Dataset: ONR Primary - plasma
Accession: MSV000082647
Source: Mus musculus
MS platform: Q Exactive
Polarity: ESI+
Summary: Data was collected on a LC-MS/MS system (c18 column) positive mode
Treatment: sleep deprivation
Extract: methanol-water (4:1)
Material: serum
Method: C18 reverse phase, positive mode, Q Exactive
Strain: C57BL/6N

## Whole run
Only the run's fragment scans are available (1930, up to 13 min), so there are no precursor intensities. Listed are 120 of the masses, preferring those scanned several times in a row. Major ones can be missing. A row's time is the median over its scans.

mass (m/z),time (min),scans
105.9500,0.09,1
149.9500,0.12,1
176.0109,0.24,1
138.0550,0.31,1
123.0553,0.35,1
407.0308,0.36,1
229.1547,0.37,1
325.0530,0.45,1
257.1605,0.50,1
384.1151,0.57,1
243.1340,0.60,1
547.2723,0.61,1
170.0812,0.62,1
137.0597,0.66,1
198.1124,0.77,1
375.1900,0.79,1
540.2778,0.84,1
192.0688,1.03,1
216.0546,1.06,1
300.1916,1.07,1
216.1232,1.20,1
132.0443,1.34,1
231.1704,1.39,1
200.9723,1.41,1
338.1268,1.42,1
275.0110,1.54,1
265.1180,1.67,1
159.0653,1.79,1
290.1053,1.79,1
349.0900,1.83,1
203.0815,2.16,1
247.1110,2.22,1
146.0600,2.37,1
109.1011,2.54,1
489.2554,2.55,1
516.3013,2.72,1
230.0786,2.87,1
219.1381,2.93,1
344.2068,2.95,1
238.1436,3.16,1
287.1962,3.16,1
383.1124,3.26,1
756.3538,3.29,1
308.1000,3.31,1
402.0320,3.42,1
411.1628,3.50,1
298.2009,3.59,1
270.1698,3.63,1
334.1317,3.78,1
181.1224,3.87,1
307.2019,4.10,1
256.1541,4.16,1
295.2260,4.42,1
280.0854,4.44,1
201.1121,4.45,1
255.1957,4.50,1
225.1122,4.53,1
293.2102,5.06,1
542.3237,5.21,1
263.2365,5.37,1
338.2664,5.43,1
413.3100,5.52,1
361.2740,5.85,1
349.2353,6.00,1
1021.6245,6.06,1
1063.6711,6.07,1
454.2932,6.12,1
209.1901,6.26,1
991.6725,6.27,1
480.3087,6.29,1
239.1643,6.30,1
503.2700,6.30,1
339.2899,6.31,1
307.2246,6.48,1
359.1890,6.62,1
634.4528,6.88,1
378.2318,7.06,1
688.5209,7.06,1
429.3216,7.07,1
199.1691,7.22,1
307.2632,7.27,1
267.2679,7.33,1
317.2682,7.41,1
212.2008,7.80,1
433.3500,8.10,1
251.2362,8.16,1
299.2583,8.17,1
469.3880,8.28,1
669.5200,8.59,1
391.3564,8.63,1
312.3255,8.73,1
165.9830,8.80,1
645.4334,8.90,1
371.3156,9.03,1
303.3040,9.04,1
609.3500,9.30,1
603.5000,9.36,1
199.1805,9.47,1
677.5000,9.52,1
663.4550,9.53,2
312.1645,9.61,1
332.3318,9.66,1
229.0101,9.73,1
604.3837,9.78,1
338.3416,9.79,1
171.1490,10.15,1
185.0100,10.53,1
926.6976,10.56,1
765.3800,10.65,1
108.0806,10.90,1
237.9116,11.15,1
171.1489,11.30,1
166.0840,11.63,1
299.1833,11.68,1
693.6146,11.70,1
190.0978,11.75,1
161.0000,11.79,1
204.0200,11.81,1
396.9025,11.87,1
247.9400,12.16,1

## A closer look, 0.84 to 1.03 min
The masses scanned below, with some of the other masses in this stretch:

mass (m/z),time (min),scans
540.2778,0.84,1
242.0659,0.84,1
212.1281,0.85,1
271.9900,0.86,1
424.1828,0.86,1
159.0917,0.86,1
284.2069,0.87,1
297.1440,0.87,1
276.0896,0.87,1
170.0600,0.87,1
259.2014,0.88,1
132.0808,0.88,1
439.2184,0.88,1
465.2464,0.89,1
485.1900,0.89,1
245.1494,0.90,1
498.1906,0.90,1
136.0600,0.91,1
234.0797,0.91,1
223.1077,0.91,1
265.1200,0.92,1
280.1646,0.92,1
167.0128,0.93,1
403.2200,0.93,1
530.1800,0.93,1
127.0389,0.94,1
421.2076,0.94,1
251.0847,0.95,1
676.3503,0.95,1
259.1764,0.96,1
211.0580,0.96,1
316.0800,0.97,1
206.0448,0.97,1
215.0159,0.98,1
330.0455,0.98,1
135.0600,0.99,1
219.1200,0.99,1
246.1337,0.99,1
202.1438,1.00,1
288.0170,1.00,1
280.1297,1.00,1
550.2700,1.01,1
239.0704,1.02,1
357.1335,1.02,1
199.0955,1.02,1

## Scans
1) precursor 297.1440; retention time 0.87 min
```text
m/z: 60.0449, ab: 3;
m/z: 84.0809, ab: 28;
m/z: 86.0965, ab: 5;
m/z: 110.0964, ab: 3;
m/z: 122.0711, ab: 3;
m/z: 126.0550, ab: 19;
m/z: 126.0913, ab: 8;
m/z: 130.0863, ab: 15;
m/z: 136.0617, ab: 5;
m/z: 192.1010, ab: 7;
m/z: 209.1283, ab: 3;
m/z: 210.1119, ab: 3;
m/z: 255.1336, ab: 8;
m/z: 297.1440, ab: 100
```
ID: Fragments: 126.0550 C6H8NO2+, 84.0809 C5H10N+. Likely formula C14H20N2O5 ([M+H]+, ion C14H21N2O5+). Confidence 0.88. Class: Carboxylic acids and derivatives.
Chance of each structure for C14H20N2O5 [M+H]+:
- 0.11 CC(=O)NC(CCCCn1cc(O)c(=O)cc1C)C(=O)O (in silico)
- 0.07 CC(=O)NC(CCCCn1ccc(=O)c(O)c1C)C(=O)O (in silico)
- 0.82 none of these

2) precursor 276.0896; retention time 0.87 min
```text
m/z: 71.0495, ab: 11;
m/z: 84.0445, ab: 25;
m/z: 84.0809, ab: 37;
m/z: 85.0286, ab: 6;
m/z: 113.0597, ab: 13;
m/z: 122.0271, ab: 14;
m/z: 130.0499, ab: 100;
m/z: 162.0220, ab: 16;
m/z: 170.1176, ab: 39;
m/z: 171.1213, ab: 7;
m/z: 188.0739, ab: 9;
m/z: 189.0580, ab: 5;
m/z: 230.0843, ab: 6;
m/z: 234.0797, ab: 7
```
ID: Likely formula C11H17NO5S ([M+H]+, ion C11H18NO5S+). Confidence 0.96. Class: Carboxylic acids and derivatives.

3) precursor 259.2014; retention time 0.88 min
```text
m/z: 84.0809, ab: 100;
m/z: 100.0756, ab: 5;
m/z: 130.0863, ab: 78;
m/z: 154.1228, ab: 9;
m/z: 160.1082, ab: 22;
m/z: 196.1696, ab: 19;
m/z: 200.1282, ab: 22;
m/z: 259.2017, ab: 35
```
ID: Likely formula C13H26N2O3 ([M+H]+, ion C13H27N2O3+). Confidence 0.70. Class: Carboxylic acids and derivatives.

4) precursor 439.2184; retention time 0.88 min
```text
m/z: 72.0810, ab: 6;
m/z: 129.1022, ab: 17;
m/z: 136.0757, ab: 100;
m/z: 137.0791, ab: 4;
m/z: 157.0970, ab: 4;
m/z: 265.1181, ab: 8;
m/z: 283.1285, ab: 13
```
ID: Ion formula probably C20H31N4O7+. Another ion of the same compound would help confirm this. Confidence 0.66.

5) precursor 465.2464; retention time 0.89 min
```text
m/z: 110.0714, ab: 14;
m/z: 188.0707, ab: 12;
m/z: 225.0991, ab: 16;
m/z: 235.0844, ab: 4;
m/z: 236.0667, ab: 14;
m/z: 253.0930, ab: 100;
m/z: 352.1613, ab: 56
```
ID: Fragment formulas: 352.1613 C15H22N5O5+, 253.0930 C10H13N4O4+, 236.0667 C10H10N3O4+, 225.0991 C9H13N4O3+, 188.0707 C11H10NO2+, 110.0714 C5H8N3+. Ion formula probably C21H33N6O6+. Confidence 0.61.

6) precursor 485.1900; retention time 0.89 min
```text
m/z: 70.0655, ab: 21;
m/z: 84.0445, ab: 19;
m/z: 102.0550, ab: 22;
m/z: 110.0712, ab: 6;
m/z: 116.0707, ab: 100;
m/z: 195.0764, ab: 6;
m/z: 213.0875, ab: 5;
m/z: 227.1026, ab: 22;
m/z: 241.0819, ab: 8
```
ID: Ion formula probably C20H29N4O10+. Confidence 0.89.

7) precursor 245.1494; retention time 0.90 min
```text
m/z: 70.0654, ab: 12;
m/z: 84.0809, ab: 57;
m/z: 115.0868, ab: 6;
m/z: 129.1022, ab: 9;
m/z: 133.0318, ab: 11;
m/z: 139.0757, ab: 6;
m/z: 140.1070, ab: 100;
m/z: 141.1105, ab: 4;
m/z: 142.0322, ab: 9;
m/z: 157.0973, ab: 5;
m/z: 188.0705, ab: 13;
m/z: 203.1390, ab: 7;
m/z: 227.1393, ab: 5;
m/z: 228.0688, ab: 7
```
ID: Assigned product ions: 140.1070 C8H14NO+, 84.0809 C5H10N+, 70.0654 C4H8N+. Likely formula C11H20N2O4 ([M+H]+, ion C11H21N2O4+). Confidence 0.94. Class: Carboxylic acids and derivatives.
Chance of each structure for C11H20N2O4 [M+H]+:
- 0.22 2-acetamido-6-(propanoylamino)hexanoic acid, CCC(=O)NCCCCC(NC(C)=O)C(=O)O (in silico)
- 0.78 none of these

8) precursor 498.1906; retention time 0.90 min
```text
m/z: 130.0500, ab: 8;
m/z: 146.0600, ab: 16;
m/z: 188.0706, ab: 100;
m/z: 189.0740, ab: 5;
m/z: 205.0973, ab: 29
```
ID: Candidate ion formulas, none certain: C22H32N3O8S+, score 0.35. Small ions: 130.0500 C5H8NO3+.

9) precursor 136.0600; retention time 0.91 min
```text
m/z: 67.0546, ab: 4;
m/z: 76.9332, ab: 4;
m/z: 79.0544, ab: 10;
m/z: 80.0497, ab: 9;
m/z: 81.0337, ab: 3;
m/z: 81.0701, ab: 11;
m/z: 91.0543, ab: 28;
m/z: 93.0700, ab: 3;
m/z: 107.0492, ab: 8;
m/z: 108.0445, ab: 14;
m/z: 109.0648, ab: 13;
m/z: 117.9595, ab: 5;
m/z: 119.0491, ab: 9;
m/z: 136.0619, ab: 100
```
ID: Small ions: 67.0546 C5H7+.

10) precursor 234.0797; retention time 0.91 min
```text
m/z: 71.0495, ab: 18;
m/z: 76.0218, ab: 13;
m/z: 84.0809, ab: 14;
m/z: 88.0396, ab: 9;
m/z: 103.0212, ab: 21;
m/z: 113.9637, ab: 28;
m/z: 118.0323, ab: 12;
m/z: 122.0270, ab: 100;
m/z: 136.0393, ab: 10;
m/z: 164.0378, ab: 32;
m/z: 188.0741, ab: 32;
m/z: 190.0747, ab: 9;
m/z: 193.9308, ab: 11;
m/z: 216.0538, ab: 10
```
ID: Assigned ions: 188.0741 C8H14NO2S+, 164.0378 C5H10NO3S+, 122.0270 C3H8NO2S+, 113.9637 C3NO2S+, 103.0212 C4H7OS+, 71.0495 C4H7O+. Ion formula probably C9H16NO4S+. Confidence 0.70.

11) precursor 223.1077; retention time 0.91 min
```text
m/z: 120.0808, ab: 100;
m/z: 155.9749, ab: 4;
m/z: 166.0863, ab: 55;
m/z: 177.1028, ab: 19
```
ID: Putatively Glycyl-L-phenylalanine (C11H14N2O3, [M+H]+): NCC(=O)NC(Cc1ccccc1)C(=O)O

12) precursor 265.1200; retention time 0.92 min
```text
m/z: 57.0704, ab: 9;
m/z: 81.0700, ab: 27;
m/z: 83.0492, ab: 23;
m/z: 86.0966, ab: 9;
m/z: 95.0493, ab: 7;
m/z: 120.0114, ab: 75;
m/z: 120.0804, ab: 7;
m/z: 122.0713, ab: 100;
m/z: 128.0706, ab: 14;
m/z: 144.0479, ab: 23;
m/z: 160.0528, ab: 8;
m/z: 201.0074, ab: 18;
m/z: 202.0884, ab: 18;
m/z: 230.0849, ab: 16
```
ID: Small ions: 128.0706 C6H10NO2+, 122.0713 C6H8N3+, 86.0966 C5H12N+, 83.0492 C5H7O+, 81.0700 C6H9+.

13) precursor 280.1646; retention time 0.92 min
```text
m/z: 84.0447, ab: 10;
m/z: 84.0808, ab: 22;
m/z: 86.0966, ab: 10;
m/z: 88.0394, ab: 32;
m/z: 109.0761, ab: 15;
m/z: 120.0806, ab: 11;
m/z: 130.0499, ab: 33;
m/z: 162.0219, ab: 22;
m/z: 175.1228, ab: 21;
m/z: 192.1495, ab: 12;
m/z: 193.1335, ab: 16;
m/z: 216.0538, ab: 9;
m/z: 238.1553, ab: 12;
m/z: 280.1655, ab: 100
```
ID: Candidate ion formulas, none certain: C14H22N3O3+, score 0.10. Mass differences fit C2H2O to 238.1553. Small ions: 130.0499 C5H8NO3+, 120.0806 C8H10N+, 109.0761 C6H9N2+, 88.0394 C3H6NO2+, 84.0808 C5H10N+.

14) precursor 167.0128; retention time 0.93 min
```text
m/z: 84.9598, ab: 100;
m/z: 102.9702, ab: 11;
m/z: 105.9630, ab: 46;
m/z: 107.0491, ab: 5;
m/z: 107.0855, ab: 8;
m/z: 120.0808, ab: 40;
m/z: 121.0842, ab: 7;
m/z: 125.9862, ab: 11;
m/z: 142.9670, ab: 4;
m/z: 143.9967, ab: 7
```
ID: Likely inorganic or metal-containing ion. Confidence 0.80.

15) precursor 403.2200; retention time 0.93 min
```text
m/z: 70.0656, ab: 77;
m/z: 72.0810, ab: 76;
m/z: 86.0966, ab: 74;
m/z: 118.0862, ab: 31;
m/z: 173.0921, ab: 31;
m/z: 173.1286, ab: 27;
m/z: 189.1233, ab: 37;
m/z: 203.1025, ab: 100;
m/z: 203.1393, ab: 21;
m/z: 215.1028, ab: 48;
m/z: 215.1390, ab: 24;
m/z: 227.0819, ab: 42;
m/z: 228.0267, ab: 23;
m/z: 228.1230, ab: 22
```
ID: Likely formula C17H30N4O7 ([M+H]+, ion C17H31N4O7+). Confidence 0.95.

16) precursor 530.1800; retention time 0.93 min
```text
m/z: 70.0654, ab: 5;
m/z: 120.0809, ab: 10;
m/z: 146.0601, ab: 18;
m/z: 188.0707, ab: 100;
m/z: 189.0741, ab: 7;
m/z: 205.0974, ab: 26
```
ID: Candidate ion formulas, none certain: C22H32N3O10S+, score 0.33. Small ions: 120.0809 C8H10N+, 70.0654 C4H8N+.

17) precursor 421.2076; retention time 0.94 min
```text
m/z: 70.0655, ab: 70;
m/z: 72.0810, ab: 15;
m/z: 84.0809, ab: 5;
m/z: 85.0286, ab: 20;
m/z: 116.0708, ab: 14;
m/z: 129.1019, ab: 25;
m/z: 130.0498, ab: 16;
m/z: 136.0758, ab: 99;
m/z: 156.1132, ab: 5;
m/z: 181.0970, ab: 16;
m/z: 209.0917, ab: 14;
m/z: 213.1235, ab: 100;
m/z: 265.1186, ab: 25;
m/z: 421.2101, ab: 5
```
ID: Likely formula C20H28N4O6 ([M+H]+, ion C20H29N4O6+). Confidence 0.97.

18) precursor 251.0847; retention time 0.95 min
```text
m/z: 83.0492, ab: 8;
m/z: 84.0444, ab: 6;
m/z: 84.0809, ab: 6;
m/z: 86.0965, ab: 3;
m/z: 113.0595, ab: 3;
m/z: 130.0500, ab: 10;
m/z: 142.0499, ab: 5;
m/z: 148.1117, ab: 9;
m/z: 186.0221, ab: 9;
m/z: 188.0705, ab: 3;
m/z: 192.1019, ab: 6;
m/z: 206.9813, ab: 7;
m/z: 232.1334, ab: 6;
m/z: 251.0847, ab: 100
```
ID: Ion formula probably C12H15N2O2S+. This spectrum alone may not be enough to confirm it. Confidence 0.62.

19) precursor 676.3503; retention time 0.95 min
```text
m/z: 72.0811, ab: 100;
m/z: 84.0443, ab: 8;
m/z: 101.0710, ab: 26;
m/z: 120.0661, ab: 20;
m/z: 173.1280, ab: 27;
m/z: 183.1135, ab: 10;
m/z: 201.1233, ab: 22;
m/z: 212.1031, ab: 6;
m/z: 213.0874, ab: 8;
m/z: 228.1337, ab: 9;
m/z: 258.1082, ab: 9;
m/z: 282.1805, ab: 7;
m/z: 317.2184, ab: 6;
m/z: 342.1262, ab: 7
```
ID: Small ions: 120.0661 C4H10NO3+, 101.0710 C4H9N2O+, 84.0443 C4H6NO+, 72.0811 C4H10N+.

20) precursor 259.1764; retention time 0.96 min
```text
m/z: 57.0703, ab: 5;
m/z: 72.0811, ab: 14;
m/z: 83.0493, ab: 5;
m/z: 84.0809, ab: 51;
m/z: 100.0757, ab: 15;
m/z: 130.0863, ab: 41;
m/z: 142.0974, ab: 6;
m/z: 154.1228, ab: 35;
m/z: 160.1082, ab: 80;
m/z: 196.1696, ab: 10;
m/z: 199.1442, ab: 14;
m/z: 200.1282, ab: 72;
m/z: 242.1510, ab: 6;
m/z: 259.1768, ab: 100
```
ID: Likely formula C11H22N4O3 ([M+H]+, ion C11H23N4O3+). Confidence 0.97.
Chance of each structure for C11H22N4O3 [M+H]+:
- 0.19 CC(C)C(NC(=O)CCCCNC(=N)N)C(=O)O (in silico)
- 0.81 none of these

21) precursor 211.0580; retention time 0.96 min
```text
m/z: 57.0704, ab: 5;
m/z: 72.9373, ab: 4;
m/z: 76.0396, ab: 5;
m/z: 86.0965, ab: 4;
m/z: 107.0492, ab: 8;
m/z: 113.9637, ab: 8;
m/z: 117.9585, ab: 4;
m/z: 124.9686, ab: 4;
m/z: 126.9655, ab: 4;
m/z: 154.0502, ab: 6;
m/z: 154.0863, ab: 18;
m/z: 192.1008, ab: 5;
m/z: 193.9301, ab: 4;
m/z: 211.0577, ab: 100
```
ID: Small ions: 154.0502 C7H8NO3+, 76.0396 C2H6NO2+, 57.0704 C4H9+.

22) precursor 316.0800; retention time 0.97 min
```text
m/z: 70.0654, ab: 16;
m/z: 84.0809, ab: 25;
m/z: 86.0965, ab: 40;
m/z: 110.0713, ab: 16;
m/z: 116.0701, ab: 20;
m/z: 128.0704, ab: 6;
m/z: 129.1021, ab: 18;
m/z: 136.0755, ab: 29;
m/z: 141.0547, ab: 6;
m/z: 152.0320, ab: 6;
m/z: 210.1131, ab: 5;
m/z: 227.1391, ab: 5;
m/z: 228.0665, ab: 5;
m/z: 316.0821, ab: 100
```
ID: Candidate ion formulas, none certain: C10H15N5O5P+, score 0.17. Small ions: 129.1021 C6H13N2O+, 116.0701 C5H10NO2+, 86.0965 C5H12N+, 84.0809 C5H10N+, 70.0654 C4H8N+.

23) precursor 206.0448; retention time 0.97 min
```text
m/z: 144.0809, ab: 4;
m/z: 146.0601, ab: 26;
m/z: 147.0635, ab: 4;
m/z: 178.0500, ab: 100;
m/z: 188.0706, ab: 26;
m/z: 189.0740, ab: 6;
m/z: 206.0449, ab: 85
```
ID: [M+H]+ of C10H7NO4, probably xanthurenic acid, O=C(O)c1cc(O)c2cccc(O)c2n1. Confidence 0.75. Class: Quinolines and derivatives.
Chance of each structure for C10H7NO4 [M+H]+:
- 0.75 xanthurenic acid, O=C(O)c1cc(O)c2cccc(O)c2n1
- 0.25 none of these

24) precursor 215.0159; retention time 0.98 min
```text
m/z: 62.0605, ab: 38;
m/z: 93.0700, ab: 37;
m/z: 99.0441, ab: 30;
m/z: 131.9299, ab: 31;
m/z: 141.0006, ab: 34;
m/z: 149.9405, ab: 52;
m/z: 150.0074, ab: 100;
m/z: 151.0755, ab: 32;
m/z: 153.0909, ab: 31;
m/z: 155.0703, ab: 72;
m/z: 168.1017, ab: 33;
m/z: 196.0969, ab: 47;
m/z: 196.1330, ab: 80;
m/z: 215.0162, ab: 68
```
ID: Likely inorganic or metal-containing ion. A better scan would help confirm this. Confidence 0.78.

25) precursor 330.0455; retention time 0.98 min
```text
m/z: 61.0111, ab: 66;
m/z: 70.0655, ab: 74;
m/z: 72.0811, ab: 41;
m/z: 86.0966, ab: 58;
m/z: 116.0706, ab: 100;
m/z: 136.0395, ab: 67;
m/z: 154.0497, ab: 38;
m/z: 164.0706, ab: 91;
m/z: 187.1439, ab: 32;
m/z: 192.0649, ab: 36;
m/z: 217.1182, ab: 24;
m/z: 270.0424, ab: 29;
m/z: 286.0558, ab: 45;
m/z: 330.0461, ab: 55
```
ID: Mass differences fit CO2 to 286.0558. Small ions: 116.0706 C5H10NO2+, 86.0966 C5H12N+, 72.0811 C4H10N+, 70.0655 C4H8N+.

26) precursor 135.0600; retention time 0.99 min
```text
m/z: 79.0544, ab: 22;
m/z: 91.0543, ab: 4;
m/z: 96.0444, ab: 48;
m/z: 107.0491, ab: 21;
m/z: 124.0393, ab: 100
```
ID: No annotation.

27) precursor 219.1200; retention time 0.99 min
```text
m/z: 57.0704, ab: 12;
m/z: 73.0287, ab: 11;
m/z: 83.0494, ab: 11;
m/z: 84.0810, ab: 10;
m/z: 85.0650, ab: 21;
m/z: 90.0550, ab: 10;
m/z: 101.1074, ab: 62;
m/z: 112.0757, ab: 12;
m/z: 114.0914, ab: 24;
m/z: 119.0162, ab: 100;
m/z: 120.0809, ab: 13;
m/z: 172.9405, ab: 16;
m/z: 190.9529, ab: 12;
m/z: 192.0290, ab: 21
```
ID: Small ions: 120.0809 C8H10N+, 114.0914 C6H12NO+, 112.0757 C6H10NO+, 101.1074 C5H13N2+, 57.0704 C4H9+.

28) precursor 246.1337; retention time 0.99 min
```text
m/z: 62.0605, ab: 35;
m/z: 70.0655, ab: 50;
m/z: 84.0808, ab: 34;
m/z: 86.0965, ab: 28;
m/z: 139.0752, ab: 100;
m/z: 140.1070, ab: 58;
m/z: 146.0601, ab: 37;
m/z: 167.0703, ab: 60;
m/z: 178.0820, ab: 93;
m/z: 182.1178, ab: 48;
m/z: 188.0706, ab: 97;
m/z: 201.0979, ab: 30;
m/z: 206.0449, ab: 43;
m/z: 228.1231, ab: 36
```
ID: Ion formula probably C11H20NO5+. Confidence 0.80.

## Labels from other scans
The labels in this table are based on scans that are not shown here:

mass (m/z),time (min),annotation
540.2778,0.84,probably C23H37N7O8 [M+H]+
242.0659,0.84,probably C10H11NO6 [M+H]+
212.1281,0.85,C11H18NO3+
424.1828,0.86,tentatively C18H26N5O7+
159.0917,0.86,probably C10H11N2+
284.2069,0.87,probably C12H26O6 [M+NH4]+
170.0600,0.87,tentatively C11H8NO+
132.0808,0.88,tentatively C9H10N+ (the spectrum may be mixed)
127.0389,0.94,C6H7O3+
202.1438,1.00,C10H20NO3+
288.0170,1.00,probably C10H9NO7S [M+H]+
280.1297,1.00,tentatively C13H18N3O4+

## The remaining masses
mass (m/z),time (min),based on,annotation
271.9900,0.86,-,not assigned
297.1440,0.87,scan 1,probably C14H20N2O5 [M+H]+
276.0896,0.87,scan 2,probably C11H17NO5S [M+H]+
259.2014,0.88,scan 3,probably C13H26N2O3 [M+H]+
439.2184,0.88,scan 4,tentatively C20H31N4O7+
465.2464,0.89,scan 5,tentatively C21H33N6O6+
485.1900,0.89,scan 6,tentatively C20H29N4O10+
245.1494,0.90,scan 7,probably C11H20N2O4 [M+H]+
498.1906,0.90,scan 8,not assigned
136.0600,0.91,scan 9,not assigned
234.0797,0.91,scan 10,tentatively C9H16NO4S+
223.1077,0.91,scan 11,"putatively Glycyl-L-phenylalanine, C11H14N2O3 [M+H]+"
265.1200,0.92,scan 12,not assigned
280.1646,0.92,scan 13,not assigned
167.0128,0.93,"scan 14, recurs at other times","probably an inorganic or metal-containing ion (perhaps background, or a peak's tail)"
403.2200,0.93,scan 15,probably C17H30N4O7 [M+H]+
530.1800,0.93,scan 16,not assigned
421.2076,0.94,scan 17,probably C20H28N4O6 [M+H]+
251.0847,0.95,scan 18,tentatively C12H15N2O2S+
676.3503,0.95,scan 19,not assigned
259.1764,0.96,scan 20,probably C11H22N4O3 [M+H]+
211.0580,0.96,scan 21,not assigned
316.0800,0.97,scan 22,not assigned
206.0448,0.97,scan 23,"likely xanthurenic acid, C10H7NO4 [M+H]+"
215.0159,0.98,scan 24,probably an inorganic or metal-containing ion
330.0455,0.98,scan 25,not assigned
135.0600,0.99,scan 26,not assigned
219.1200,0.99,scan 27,not assigned
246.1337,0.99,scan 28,tentatively C11H20NO5+
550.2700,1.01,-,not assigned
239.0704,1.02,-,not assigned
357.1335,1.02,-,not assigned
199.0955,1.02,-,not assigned